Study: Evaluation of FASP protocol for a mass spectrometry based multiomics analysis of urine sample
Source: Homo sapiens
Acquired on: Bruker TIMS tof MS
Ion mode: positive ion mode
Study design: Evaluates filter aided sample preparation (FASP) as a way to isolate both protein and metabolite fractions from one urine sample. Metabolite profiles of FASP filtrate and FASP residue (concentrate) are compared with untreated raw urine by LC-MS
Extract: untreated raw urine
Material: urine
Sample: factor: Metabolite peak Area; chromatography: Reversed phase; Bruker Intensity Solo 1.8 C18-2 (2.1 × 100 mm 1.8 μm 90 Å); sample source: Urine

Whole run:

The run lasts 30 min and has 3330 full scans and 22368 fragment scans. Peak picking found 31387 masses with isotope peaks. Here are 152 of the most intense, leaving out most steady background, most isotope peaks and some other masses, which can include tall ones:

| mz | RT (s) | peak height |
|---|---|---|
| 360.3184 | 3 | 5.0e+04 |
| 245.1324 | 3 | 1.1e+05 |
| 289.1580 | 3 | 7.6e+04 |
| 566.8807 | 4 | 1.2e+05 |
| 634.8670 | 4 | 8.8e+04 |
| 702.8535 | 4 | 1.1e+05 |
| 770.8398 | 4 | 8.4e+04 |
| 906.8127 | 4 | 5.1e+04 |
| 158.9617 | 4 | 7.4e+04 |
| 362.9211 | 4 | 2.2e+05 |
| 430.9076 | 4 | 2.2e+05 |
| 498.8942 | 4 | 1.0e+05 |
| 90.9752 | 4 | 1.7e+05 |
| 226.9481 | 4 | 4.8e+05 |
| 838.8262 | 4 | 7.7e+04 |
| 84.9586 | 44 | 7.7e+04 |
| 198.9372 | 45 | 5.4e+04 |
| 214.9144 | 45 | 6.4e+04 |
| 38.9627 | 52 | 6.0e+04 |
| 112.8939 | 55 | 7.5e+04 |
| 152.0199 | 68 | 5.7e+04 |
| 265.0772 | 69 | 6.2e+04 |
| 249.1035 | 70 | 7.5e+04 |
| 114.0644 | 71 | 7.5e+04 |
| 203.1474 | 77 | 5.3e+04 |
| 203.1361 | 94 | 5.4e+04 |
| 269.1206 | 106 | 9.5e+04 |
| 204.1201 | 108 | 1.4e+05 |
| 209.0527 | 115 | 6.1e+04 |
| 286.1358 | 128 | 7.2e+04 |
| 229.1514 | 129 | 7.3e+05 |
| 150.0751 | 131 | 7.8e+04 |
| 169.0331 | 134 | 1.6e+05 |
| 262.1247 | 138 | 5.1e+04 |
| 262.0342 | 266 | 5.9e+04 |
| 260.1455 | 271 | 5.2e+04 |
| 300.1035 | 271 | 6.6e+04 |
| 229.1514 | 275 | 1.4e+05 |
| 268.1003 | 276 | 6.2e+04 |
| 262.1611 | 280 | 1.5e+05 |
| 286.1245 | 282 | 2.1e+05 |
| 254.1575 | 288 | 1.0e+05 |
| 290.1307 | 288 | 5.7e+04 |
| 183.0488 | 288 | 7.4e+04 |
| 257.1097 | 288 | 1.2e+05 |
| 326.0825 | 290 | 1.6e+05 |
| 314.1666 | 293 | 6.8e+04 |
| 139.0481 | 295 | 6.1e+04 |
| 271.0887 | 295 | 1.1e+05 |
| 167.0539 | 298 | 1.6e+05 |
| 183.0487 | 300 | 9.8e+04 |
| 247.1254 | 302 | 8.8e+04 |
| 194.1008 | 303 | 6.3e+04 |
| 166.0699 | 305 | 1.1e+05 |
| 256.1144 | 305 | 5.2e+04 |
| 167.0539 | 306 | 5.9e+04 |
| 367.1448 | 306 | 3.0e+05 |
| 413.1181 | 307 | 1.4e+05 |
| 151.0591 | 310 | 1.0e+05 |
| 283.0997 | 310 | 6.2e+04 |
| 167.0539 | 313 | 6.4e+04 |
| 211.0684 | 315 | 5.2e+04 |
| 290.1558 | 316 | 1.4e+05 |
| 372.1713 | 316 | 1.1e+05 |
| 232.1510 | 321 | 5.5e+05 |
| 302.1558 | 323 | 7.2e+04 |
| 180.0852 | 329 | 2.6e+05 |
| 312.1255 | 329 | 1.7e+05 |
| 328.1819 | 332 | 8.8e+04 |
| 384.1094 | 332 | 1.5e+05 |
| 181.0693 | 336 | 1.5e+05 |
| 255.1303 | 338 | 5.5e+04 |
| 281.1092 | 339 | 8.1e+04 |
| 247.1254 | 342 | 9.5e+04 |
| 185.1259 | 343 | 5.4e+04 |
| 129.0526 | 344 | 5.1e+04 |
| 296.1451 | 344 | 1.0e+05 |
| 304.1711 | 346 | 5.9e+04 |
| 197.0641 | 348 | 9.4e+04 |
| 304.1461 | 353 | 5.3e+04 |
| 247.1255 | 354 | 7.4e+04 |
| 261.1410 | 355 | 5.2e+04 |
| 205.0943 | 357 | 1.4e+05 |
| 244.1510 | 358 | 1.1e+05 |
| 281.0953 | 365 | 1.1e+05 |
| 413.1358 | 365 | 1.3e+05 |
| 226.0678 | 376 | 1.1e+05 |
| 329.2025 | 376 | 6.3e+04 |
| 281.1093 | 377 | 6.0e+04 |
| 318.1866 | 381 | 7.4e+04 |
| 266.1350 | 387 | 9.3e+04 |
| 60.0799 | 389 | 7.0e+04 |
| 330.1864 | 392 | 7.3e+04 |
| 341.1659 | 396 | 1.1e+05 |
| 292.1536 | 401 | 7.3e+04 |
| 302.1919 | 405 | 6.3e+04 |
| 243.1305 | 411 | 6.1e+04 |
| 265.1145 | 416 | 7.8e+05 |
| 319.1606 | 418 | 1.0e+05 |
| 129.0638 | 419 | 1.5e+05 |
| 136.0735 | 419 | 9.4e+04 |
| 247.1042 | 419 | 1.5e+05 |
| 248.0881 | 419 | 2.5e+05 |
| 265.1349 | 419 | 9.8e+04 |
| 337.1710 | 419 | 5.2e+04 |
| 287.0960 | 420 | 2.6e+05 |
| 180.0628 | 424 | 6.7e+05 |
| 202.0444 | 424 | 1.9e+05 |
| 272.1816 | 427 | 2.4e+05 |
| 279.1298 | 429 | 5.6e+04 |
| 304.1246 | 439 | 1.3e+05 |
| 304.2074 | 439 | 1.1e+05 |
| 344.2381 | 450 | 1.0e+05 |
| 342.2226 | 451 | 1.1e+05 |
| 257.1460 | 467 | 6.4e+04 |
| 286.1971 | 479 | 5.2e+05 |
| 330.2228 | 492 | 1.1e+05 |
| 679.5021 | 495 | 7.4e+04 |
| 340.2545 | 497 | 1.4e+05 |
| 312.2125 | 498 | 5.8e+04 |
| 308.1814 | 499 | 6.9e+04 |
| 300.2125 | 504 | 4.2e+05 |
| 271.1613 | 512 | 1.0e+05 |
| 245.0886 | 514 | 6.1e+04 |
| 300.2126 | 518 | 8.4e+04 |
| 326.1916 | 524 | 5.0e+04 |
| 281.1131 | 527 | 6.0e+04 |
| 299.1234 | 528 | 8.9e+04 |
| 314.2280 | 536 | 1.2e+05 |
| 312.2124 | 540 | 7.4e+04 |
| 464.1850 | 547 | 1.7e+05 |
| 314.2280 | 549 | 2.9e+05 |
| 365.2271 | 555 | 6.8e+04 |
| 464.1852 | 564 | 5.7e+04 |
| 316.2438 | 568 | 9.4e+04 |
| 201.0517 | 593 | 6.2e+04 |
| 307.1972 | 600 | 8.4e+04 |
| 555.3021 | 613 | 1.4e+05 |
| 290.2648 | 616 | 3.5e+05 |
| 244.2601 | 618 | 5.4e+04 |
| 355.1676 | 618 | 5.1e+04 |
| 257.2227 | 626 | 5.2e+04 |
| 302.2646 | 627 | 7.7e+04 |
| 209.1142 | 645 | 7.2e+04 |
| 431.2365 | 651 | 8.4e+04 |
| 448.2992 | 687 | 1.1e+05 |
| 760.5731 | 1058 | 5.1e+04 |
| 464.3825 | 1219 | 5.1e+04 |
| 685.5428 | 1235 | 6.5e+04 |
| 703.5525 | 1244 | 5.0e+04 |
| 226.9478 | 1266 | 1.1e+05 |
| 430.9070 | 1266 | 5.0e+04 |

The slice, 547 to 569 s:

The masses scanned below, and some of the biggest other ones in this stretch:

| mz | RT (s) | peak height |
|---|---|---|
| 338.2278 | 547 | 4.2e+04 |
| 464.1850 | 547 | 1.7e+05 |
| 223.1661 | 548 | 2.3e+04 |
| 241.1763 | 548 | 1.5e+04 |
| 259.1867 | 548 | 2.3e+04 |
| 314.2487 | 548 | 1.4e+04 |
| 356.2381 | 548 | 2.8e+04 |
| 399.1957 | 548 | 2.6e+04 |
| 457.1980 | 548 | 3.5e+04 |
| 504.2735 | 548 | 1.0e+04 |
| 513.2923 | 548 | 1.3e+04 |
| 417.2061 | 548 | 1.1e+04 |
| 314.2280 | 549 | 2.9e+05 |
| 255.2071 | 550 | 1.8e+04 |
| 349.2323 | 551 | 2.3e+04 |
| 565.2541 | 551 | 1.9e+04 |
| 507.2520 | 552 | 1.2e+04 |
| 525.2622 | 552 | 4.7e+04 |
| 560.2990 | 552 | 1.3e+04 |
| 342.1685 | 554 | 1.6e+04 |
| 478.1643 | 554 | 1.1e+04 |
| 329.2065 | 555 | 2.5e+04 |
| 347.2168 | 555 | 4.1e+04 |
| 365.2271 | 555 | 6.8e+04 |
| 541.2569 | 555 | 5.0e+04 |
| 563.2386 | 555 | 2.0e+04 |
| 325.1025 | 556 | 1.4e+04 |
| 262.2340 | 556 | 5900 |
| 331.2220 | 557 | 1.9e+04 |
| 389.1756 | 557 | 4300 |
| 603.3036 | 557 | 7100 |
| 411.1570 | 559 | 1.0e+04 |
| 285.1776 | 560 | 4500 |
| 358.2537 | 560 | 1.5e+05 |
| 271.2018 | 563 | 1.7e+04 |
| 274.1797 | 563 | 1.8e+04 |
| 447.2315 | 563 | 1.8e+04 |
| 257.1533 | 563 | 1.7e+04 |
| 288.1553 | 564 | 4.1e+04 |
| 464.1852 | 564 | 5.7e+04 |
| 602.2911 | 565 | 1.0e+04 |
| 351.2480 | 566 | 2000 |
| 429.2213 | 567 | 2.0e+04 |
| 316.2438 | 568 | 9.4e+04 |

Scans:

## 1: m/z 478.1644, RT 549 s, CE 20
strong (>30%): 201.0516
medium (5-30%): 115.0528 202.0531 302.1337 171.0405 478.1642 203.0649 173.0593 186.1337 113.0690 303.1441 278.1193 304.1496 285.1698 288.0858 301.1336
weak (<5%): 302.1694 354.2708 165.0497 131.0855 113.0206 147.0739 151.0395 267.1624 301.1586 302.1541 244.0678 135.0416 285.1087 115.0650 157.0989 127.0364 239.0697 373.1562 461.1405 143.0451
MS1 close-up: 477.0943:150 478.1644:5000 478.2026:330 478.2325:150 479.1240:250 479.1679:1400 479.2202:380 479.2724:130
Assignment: Ranked ion formulas (unconfirmed): C18H28N3O12+ 0.37. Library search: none.

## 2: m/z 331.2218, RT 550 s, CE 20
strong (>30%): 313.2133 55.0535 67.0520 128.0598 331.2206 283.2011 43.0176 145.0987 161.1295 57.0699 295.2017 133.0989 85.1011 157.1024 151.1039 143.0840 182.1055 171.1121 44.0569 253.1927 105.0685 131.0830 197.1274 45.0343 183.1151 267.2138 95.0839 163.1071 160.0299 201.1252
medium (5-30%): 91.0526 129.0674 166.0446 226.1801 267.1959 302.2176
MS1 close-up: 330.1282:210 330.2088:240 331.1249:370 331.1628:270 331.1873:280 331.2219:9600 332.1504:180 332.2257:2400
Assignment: Losses from the precursor: H2O to 313.2133, 2 H2O to 295.2017. Ranked ion formulas (unconfirmed): C16H31N2O5+ 0.73; C19H32NaO3+ 0.27. Top candidate: [M+H]+ of C16H30N2O5. If C16H31N2O5+: fragment formulas: 313.2133 C16H29N2O4+, 295.2017 C16H27N2O3+, 283.2011 C15H27N2O3+, 253.1927 C14H25N2O2+, 226.1801 C13H24NO2+, 201.1252 C14H17O+, 197.1274 C10H17N2O2+, 183.1151 C14H15+, 171.1121 C8H15N2O2+, 163.1071 C6H15N2O3+, 161.1295 C7H17N2O2+, 145.0987 C11H13+, 143.0840 C11H11+, 133.0989 C10H13+, 131.0830 C10H11+, 129.0674 C10H9+, 105.0685 C8H9+, 95.0839 C7H11+, 91.0526 C7H7+, 85.1011 C6H13+, 67.0520 C5H7+, 57.0699 C4H9+, 55.0535 C4H7+, 45.0343 C2H5O+, 43.0176 C2H3O+. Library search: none.

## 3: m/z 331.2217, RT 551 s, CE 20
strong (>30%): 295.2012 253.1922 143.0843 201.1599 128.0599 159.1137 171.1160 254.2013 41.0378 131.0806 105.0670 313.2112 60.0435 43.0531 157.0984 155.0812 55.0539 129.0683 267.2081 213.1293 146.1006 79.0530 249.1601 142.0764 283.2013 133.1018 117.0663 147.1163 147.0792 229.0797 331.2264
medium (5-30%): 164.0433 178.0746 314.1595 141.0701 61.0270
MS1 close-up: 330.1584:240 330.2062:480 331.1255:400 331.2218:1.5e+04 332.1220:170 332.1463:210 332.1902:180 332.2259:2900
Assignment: Composition C21H31O3+; not identified further. A better scan would help confirm this.
Annotated peaks: 41.0378 = C3H5+ | 43.0531 = C3H7+ | 55.0539 = C4H7+ | 61.0270 = C2H5O2+ | 79.0530 = C6H7+ | 129.0683 = C10H9+ | 133.1018 = C10H13+ | 141.0701 = C11H9+ | 143.0843 = C11H11+ | 147.0792 = C10H11O+ | 147.1163 = C11H15+ | 171.1160 = C13H15+ | 249.1601 = C19H21+ | 253.1922 = C19H25+ | 267.2081 = C20H27+ | 283.2013 = C20H27O+ | 295.2012 = C21H27O+ | 313.2112 = C21H29O2+ | 331.2264 = C21H31O3+ (precursor)

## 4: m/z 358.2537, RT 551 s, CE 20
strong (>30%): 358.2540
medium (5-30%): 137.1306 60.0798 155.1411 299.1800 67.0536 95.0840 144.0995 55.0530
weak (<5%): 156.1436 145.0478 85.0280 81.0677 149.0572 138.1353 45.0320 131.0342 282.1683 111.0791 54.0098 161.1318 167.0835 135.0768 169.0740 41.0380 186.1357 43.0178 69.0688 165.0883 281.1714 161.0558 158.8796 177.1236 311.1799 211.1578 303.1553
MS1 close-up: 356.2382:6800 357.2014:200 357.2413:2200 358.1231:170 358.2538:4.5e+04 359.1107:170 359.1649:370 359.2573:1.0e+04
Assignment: A weak lead: CAR 12:1;O, C19H35NO5, [M+H]+.
Annotated peaks: 41.0380 = C3H5+ | 43.0178 = C2H3O+ | 45.0320 = C2H5O+ | 55.0530 = C4H7+ | 60.0798 = C3H10N+ | 67.0536 = C5H7+ | 69.0688 = C5H9+ | 81.0677 = C6H9+ | 85.0280 = C4H5O2+ | 95.0840 = C7H11+ | 111.0791 = C7H11O+ | 131.0342 = C5H7O4+ | 137.1306 = C10H17+ | 144.0995 = C7H14NO2+ | 145.0478 = C6H9O4+ | 149.0572 = C9H9O2+ | 155.1411 = C10H19O+ | 161.1318 = C12H17+ | 165.0883 = C10H13O2+ | 167.0835 = C13H11+ | 281.1714 = C16H25O4+ | 358.2540 = C19H36NO5+ (precursor)

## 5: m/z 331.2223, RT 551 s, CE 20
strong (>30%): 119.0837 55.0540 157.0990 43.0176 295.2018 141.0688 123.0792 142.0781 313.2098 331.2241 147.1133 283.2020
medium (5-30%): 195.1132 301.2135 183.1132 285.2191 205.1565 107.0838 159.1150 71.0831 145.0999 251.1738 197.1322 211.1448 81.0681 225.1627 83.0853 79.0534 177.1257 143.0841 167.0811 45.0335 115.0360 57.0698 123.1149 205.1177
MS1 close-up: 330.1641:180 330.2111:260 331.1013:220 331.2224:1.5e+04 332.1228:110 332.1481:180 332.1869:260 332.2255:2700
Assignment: Composition C21H31O3+; not identified further. A better scan would help confirm this.
Annotated peaks: 43.0176 = C2H3O+ | 45.0335 = C2H5O+ | 55.0540 = C4H7+ | 57.0698 = C4H9+ | 79.0534 = C6H7+ | 81.0681 = C6H9+ | 83.0853 = C6H11+ | 107.0838 = C8H11+ | 119.0837 = C9H11+ | 123.0792 = C8H11O+ | 123.1149 = C9H15+ | 141.0688 = C11H9+ | 143.0841 = C11H11+ | 145.0999 = C11H13+ | 157.0990 = C12H13+ | 159.1150 = C12H15+ | 177.1257 = C12H17O+ | 197.1322 = C15H17+ | 205.1565 = C14H21O+ | 211.1448 = C16H19+ | 225.1627 = C17H21+ | 283.2020 = C20H27O+ | 285.2191 = C20H29O+ | 295.2018 = C21H27O+ | 301.2135 = C20H29O2+ | 331.2241 = C21H31O3+ (precursor)
Candidates for C21H30O3 [M+H]+, with the chance of each: Bezisterim, C#CC1(O)CCC2C3C(O)C=C4CC(O)CCC4(C)C3CCC21C 12% | CC1OC(=O)C23CCC4C(CC=C5CC(O)CCC54C)C2CCC13 4% | not listed 84%

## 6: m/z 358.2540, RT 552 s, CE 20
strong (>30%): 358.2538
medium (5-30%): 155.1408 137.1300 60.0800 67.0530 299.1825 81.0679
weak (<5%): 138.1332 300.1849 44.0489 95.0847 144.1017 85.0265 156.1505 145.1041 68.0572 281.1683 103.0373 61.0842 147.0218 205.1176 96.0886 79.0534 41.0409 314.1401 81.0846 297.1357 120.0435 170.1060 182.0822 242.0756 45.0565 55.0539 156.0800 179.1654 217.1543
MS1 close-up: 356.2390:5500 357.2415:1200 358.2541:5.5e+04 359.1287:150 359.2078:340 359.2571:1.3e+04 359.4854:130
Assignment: A weak lead: CAR 12:1;O, C19H35NO5, [M+H]+.
Annotated peaks: 44.0489 = C2H6N+ | 55.0539 = C4H7+ | 60.0800 = C3H10N+ | 67.0530 = C5H7+ | 79.0534 = C6H7+ | 81.0679 = C6H9+ | 85.0265 = C4H5O2+ | 95.0847 = C7H11+ | 103.0373 = C4H7O3+ | 120.0435 = C7H6NO+ | 137.1300 = C10H17+ | 144.1017 = C7H14NO2+ | 155.1408 = C10H19O+ | 156.0800 = C11H10N+ | 182.0822 = C9H12NO3+ | 299.1825 = C16H27O5+ | 358.2538 = C19H36NO5+ (precursor)

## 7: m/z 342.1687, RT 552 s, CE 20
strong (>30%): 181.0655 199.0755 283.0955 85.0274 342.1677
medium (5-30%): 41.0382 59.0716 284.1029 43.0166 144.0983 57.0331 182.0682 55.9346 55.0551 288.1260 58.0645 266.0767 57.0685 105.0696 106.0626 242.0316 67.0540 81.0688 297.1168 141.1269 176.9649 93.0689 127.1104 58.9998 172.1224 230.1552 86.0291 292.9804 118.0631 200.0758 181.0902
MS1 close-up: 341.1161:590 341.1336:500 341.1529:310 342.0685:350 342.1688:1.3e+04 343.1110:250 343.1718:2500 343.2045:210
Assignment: Tentative composition C20H24NO4+. A better scan would help confirm this.
Annotated peaks: 41.0382 = C3H5+ | 43.0166 = C2H3O+ | 55.0551 = C4H7+ | 57.0331 = C3H5O+ | 57.0685 = C4H9+ | 58.0645 = C3H8N+ | 67.0540 = C5H7+ | 81.0688 = C6H9+ | 85.0274 = C4H5O2+ | 93.0689 = C7H9+ | 105.0696 = C8H9+ | 118.0631 = C8H8N+ | 127.1104 = C8H15O+ | 141.1269 = C9H17O+ | 181.0655 = C13H9O+ | 199.0755 = C13H11O2+ | 230.1552 = C15H20NO+ | 283.0955 = C17H15O4+ | 342.1677 = C20H24NO4+ (precursor)

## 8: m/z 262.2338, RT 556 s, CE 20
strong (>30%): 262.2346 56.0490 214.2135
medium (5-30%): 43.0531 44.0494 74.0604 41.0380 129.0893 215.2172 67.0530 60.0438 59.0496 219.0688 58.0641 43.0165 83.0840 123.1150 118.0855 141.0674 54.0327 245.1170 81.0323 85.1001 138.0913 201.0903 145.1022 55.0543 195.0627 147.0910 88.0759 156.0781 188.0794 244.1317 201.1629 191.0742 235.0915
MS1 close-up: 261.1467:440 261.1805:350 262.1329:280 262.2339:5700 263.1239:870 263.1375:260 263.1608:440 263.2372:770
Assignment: Fragments with one fitting formula: 118.0855 C5H12NO2+, 85.1001 C6H13+, 60.0438 C2H6NO+, 59.0496 C3H7O+, 58.0641 C3H8N+, 56.0490 C3H6N+, 55.0543 C4H7+, 54.0327 C3H4N+, 44.0494 C2H6N+, 43.0531 C3H7+, 43.0165 C2H3O+, 41.0380 C3H5+. Ranked ion formulas (unconfirmed): C14H32NO3+ 0.29. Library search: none.

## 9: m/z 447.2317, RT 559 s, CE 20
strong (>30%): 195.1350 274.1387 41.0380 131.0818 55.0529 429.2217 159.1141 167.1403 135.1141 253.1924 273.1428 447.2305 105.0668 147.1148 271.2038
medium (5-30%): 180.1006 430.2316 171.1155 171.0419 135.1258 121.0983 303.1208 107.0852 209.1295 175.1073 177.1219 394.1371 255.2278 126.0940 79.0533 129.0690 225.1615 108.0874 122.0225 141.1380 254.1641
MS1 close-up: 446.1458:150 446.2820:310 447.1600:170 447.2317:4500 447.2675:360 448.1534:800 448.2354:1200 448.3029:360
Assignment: Tentative composition C25H35O7+. A better scan would help confirm this.
Annotated peaks: 41.0380 = C3H5+ | 55.0529 = C4H7+ | 79.0533 = C6H7+ | 107.0852 = C8H11+ | 129.0690 = C10H9+ | 147.1148 = C11H15+ | 167.1403 = C11H19O+ | 171.0419 = C11H7O2+ | 171.1155 = C13H15+ | 195.1350 = C12H19O2+ | 209.1295 = C16H17+ | 225.1615 = C17H21+ | 253.1924 = C19H25+ | 271.2038 = C19H27O+ | 303.1208 = C17H19O5+ | 429.2217 = C25H33O6+ | 447.2305 = C25H35O7+ (precursor)

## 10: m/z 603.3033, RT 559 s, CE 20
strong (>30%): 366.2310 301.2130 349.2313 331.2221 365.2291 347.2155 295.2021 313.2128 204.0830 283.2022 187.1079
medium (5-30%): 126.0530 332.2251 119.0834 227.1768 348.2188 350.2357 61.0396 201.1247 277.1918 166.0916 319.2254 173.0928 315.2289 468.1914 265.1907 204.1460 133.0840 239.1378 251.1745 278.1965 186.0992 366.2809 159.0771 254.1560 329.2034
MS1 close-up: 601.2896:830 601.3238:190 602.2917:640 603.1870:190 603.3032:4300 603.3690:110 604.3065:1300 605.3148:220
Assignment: No formula scored well. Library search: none.

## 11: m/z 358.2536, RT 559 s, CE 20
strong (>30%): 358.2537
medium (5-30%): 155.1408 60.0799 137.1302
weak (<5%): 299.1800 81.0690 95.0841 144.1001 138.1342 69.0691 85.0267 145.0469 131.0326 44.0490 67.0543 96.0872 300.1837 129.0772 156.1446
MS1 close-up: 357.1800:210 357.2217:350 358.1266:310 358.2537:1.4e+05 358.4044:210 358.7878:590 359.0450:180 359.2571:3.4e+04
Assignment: A weak lead: CAR 12:1;O, C19H35NO5, [M+H]+.
Annotated peaks: 44.0490 = C2H6N+ | 60.0799 = C3H10N+ | 67.0543 = C5H7+ | 69.0691 = C5H9+ | 81.0690 = C6H9+ | 85.0267 = C4H5O2+ | 95.0841 = C7H11+ | 131.0326 = C5H7O4+ | 137.1302 = C10H17+ | 144.1001 = C7H14NO2+ | 145.0469 = C6H9O4+ | 155.1408 = C10H19O+ | 358.2537 = C19H36NO5+ (precursor)

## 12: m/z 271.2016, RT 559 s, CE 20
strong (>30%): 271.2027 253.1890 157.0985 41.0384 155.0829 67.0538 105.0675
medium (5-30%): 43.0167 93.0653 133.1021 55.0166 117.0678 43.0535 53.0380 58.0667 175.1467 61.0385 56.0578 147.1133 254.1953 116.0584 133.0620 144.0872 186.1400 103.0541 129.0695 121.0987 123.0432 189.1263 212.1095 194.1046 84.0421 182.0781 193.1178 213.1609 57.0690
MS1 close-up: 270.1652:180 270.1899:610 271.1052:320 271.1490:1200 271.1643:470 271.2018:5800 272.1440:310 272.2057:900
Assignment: Elutes with scan 9, which has this ion among its fragments, so it may be a piece formed before the scan. From this scan alone: Composition C19H27O+; not identified further. A better scan would help confirm this.
Annotated peaks: 41.0384 = C3H5+ | 43.0167 = C2H3O+ | 43.0535 = C3H7+ | 53.0380 = C4H5+ | 55.0166 = C3H3O+ | 57.0690 = C4H9+ | 67.0538 = C5H7+ | 103.0541 = C8H7+ | 105.0675 = C8H9+ | 117.0678 = C9H9+ | 121.0987 = C9H13+ | 129.0695 = C10H9+ | 133.1021 = C10H13+ | 155.0829 = C12H11+ | 157.0985 = C12H13+ | 175.1467 = C13H19+ | 189.1263 = C13H17O+ | 213.1609 = C16H21+ | 271.2027 = C19H27O+ (precursor)
Candidates, with the chance of each: CC1=CC2=CCC3C(CCC4(C)C(=O)CCC34)C2CC1 as [M+H]+ 15% | Androsta-3,5-dien-17-one, CC12CCC3C(CC=C4C=CCCC43C)C1CCC2=O as [M+H]+ 11% | Dehydroepiandrosterone, CC12CCC3C(CC=C4CC(O)CCC43C)C1CCC2=O as [M+H-H2O]+ 4% | 3beta-Hydroxy-5-androsten-16-one, CC12CCC3C(CC=C4CC(O)CCC43C)C1CC(=O)C2 as [M+H-H2O]+ 4% | not listed 66%

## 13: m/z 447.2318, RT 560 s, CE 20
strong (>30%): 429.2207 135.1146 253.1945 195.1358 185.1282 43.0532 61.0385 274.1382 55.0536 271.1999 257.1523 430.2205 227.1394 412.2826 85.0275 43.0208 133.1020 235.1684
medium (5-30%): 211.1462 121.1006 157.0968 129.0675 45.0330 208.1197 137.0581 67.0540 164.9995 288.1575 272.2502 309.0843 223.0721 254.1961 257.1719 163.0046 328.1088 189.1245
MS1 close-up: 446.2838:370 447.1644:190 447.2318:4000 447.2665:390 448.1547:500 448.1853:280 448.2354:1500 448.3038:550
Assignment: Tentative composition C25H35O7+. A better scan would help confirm this.
Annotated peaks: 43.0532 = C3H7+ | 45.0330 = C2H5O+ | 55.0536 = C4H7+ | 67.0540 = C5H7+ | 85.0275 = C4H5O2+ | 121.1006 = C9H13+ | 129.0675 = C10H9+ | 133.1020 = C10H13+ | 135.1146 = C10H15+ | 137.0581 = C8H9O2+ | 189.1245 = C13H17O+ | 195.1358 = C12H19O2+ | 211.1462 = C16H19+ | 223.0721 = C15H11O2+ | 227.1394 = C16H19O+ | 235.1684 = C15H23O2+ | 253.1945 = C19H25+ | 257.1523 = C17H21O2+ | 257.1719 = C14H25O4+ | 429.2207 = C25H33O6+

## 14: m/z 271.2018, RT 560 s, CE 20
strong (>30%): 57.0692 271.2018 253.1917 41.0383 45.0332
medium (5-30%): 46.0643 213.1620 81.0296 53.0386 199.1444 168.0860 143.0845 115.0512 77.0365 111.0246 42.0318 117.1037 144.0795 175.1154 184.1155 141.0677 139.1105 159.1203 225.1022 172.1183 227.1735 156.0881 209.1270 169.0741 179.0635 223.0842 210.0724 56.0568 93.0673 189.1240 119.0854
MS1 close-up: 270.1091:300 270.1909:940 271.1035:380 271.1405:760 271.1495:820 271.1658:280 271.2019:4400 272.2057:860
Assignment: Elutes with scan 9, whose fragments include this mass, so it may be a piece broken off in the ion source. Without that clue: Composition C19H27O+; not identified further. A better scan would help confirm this.

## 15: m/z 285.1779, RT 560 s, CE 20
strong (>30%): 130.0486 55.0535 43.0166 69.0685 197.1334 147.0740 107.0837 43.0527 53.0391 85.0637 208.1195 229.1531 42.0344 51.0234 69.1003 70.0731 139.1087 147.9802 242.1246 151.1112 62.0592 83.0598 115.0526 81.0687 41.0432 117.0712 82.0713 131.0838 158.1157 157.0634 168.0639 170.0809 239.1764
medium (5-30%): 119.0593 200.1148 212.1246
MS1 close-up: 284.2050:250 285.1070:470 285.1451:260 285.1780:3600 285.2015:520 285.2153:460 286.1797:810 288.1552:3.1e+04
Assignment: Ion C14H25N2O4+, likely [M+H]+ of C14H24N2O4; structure open. Class: Carboxylic acids and derivatives. A better scan would help confirm this.
Annotated peaks: 42.0344 = C2H4N+ | 43.0166 = C2H3O+ | 43.0527 = C3H7+ | 51.0234 = C4H3+ | 53.0391 = C4H5+ | 55.0535 = C4H7+ | 62.0592 = C2H8NO+ | 69.0685 = C5H9+ | 81.0687 = C6H9+ | 83.0598 = C4H7N2+ | 85.0637 = C5H9O+ | 107.0837 = C8H11+ | 115.0526 = C9H7+ | 119.0593 = C7H7N2+ | 130.0486 = C5H8NO3+ | 131.0838 = C10H11+ | 147.0740 = C5H11N2O3+ | 151.1112 = C10H15O+ | 157.0634 = C11H9O+ | 158.1157 = C8H16NO2+ | 168.0639 = C8H10NO3+ | 170.0809 = C8H12NO3+ | 212.1246 = C11H18NO3+ | 229.1531 = C11H21N2O3+ | 239.1764 = C13H23N2O2+

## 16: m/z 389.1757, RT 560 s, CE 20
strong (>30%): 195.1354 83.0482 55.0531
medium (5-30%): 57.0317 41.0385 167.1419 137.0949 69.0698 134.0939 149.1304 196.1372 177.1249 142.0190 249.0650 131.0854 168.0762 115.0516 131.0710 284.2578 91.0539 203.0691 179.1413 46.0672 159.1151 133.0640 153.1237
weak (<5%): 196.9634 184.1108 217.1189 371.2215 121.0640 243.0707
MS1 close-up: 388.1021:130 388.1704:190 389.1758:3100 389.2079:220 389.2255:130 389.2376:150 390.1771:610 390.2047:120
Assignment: Composition C18H29O9+; not identified further. A better scan would help confirm this.
Annotated peaks: 41.0385 = C3H5+ | 55.0531 = C4H7+ | 57.0317 = C3H5O+ | 69.0698 = C5H9+ | 83.0482 = C5H7O+ | 91.0539 = C7H7+ | 131.0710 = C6H11O3+ | 131.0854 = C10H11+ | 133.0640 = C9H9O+ | 137.0949 = C9H13O+ | 149.1304 = C11H17+ | 159.1151 = C12H15+ | 167.1419 = C11H19O+ | 177.1249 = C12H17O+ | 179.1413 = C12H19O+ | 195.1354 = C12H19O2+ | 203.0691 = C12H11O3+

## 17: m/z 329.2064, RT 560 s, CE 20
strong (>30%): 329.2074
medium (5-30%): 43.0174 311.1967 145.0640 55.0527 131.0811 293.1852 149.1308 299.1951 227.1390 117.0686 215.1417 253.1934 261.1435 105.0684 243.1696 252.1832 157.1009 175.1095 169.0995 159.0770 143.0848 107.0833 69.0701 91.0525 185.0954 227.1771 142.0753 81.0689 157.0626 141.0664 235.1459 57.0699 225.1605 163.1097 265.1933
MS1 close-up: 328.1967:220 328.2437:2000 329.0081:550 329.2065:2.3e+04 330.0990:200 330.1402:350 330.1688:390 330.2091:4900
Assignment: Composition C21H29O3+; not identified further. A better scan would help confirm this.
Annotated peaks: 43.0174 = C2H3O+ | 55.0527 = C4H7+ | 57.0699 = C4H9+ | 69.0701 = C5H9+ | 81.0689 = C6H9+ | 91.0525 = C7H7+ | 105.0684 = C8H9+ | 107.0833 = C8H11+ | 117.0686 = C9H9+ | 143.0848 = C11H11+ | 145.0640 = C10H9O+ | 149.1308 = C11H17+ | 157.0626 = C11H9O+ | 157.1009 = C12H13+ | 163.1097 = C11H15O+ | 169.0995 = C13H13+ | 175.1095 = C12H15O+ | 185.0954 = C13H13O+ | 215.1417 = C15H19O+ | 225.1605 = C17H21+ | 227.1771 = C17H23+ | 235.1459 = C18H19+ | 253.1934 = C19H25+ | 265.1933 = C20H25+ | 293.1852 = C21H25O+ | 311.1967 = C21H27O2+ | 329.2074 = C21H29O3+ (precursor)

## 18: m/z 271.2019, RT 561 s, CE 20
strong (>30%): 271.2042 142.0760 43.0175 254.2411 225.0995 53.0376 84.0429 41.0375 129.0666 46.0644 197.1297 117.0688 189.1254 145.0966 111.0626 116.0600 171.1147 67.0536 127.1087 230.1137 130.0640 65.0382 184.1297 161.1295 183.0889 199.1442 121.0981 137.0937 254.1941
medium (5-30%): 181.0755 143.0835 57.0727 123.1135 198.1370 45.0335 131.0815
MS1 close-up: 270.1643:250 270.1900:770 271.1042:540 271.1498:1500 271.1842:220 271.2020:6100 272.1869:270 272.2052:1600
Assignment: Comes out with scan 9, whose fragments include this mass, so it may be a piece formed before the scan. From this scan alone: Composition C19H27O+; not identified further. A better scan would help confirm this. Much of the strong signal is not assigned to this ion.

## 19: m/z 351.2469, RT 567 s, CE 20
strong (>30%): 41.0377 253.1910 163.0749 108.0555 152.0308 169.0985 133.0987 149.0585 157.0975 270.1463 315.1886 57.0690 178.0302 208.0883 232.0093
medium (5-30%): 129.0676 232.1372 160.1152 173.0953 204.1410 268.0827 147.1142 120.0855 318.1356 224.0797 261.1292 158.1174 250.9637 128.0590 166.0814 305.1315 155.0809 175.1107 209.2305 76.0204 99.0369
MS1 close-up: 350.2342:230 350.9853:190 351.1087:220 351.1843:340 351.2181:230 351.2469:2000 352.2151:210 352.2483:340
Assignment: Fragments with one fitting formula: 57.0690 C4H9+, 41.0377 C3H5+. No formula scored well. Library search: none.

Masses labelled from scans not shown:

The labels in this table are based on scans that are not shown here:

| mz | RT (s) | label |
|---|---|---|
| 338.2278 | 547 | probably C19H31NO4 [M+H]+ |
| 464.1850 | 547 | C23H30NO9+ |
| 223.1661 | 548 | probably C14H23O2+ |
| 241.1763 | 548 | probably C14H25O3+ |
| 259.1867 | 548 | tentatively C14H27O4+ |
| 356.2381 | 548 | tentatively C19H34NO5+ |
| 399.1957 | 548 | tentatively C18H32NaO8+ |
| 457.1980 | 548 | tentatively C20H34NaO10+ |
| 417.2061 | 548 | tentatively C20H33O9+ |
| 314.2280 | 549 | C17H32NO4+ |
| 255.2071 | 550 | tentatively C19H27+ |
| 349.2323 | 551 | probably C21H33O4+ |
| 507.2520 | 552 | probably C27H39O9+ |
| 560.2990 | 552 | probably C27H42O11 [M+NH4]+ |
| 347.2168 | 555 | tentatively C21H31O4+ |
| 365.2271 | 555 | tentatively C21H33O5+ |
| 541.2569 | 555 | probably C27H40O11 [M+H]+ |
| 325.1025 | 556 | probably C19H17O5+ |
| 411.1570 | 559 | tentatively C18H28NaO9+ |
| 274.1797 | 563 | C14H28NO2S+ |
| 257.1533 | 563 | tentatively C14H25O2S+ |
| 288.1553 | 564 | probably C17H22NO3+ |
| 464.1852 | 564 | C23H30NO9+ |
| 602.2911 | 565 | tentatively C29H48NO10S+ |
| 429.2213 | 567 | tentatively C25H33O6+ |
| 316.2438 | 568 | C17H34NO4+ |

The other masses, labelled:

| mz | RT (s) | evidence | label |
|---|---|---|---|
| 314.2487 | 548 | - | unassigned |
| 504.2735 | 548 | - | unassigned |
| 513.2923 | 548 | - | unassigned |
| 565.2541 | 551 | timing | probably [M+Na]+ of the molecule that gives 560.2990 (C27H42O11) |
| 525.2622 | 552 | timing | probably [M+H-H2O]+ of the molecule that gives 560.2990 (C27H42O11) |
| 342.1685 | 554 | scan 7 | tentatively C20H24NO4+ |
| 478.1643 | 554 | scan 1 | unassigned |
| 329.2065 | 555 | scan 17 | probably C21H29O3+ |
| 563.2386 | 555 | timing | probably [M+Na]+ of the molecule that gives 541.2569 (C27H40O11) |
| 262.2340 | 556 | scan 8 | unassigned |
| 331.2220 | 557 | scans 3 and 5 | probably C21H31O3+ |
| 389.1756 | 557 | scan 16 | probably C18H29O9+ |
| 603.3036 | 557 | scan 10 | unassigned |
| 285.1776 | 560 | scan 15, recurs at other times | probably C14H24N2O4 [M+H]+ (perhaps background, or a peak's tail) |
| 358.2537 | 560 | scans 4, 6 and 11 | tentatively CAR 12:1;O, C19H35NO5 [M+H]+ |
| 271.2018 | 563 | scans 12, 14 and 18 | probably C19H27O+ |
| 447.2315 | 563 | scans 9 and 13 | tentatively C25H35O7+ |
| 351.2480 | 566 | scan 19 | unassigned |

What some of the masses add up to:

- At 552 s, 3 masses probably come from one molecule, C27H42O11: 560.2990 [M+NH4]+, 565.2541 [M+Na]+ and 525.2622 [M+H-H2O]+.
- At 555 s, 2 masses probably come from one molecule, C27H40O11: 541.2569 [M+H]+ and 563.2386 [M+Na]+.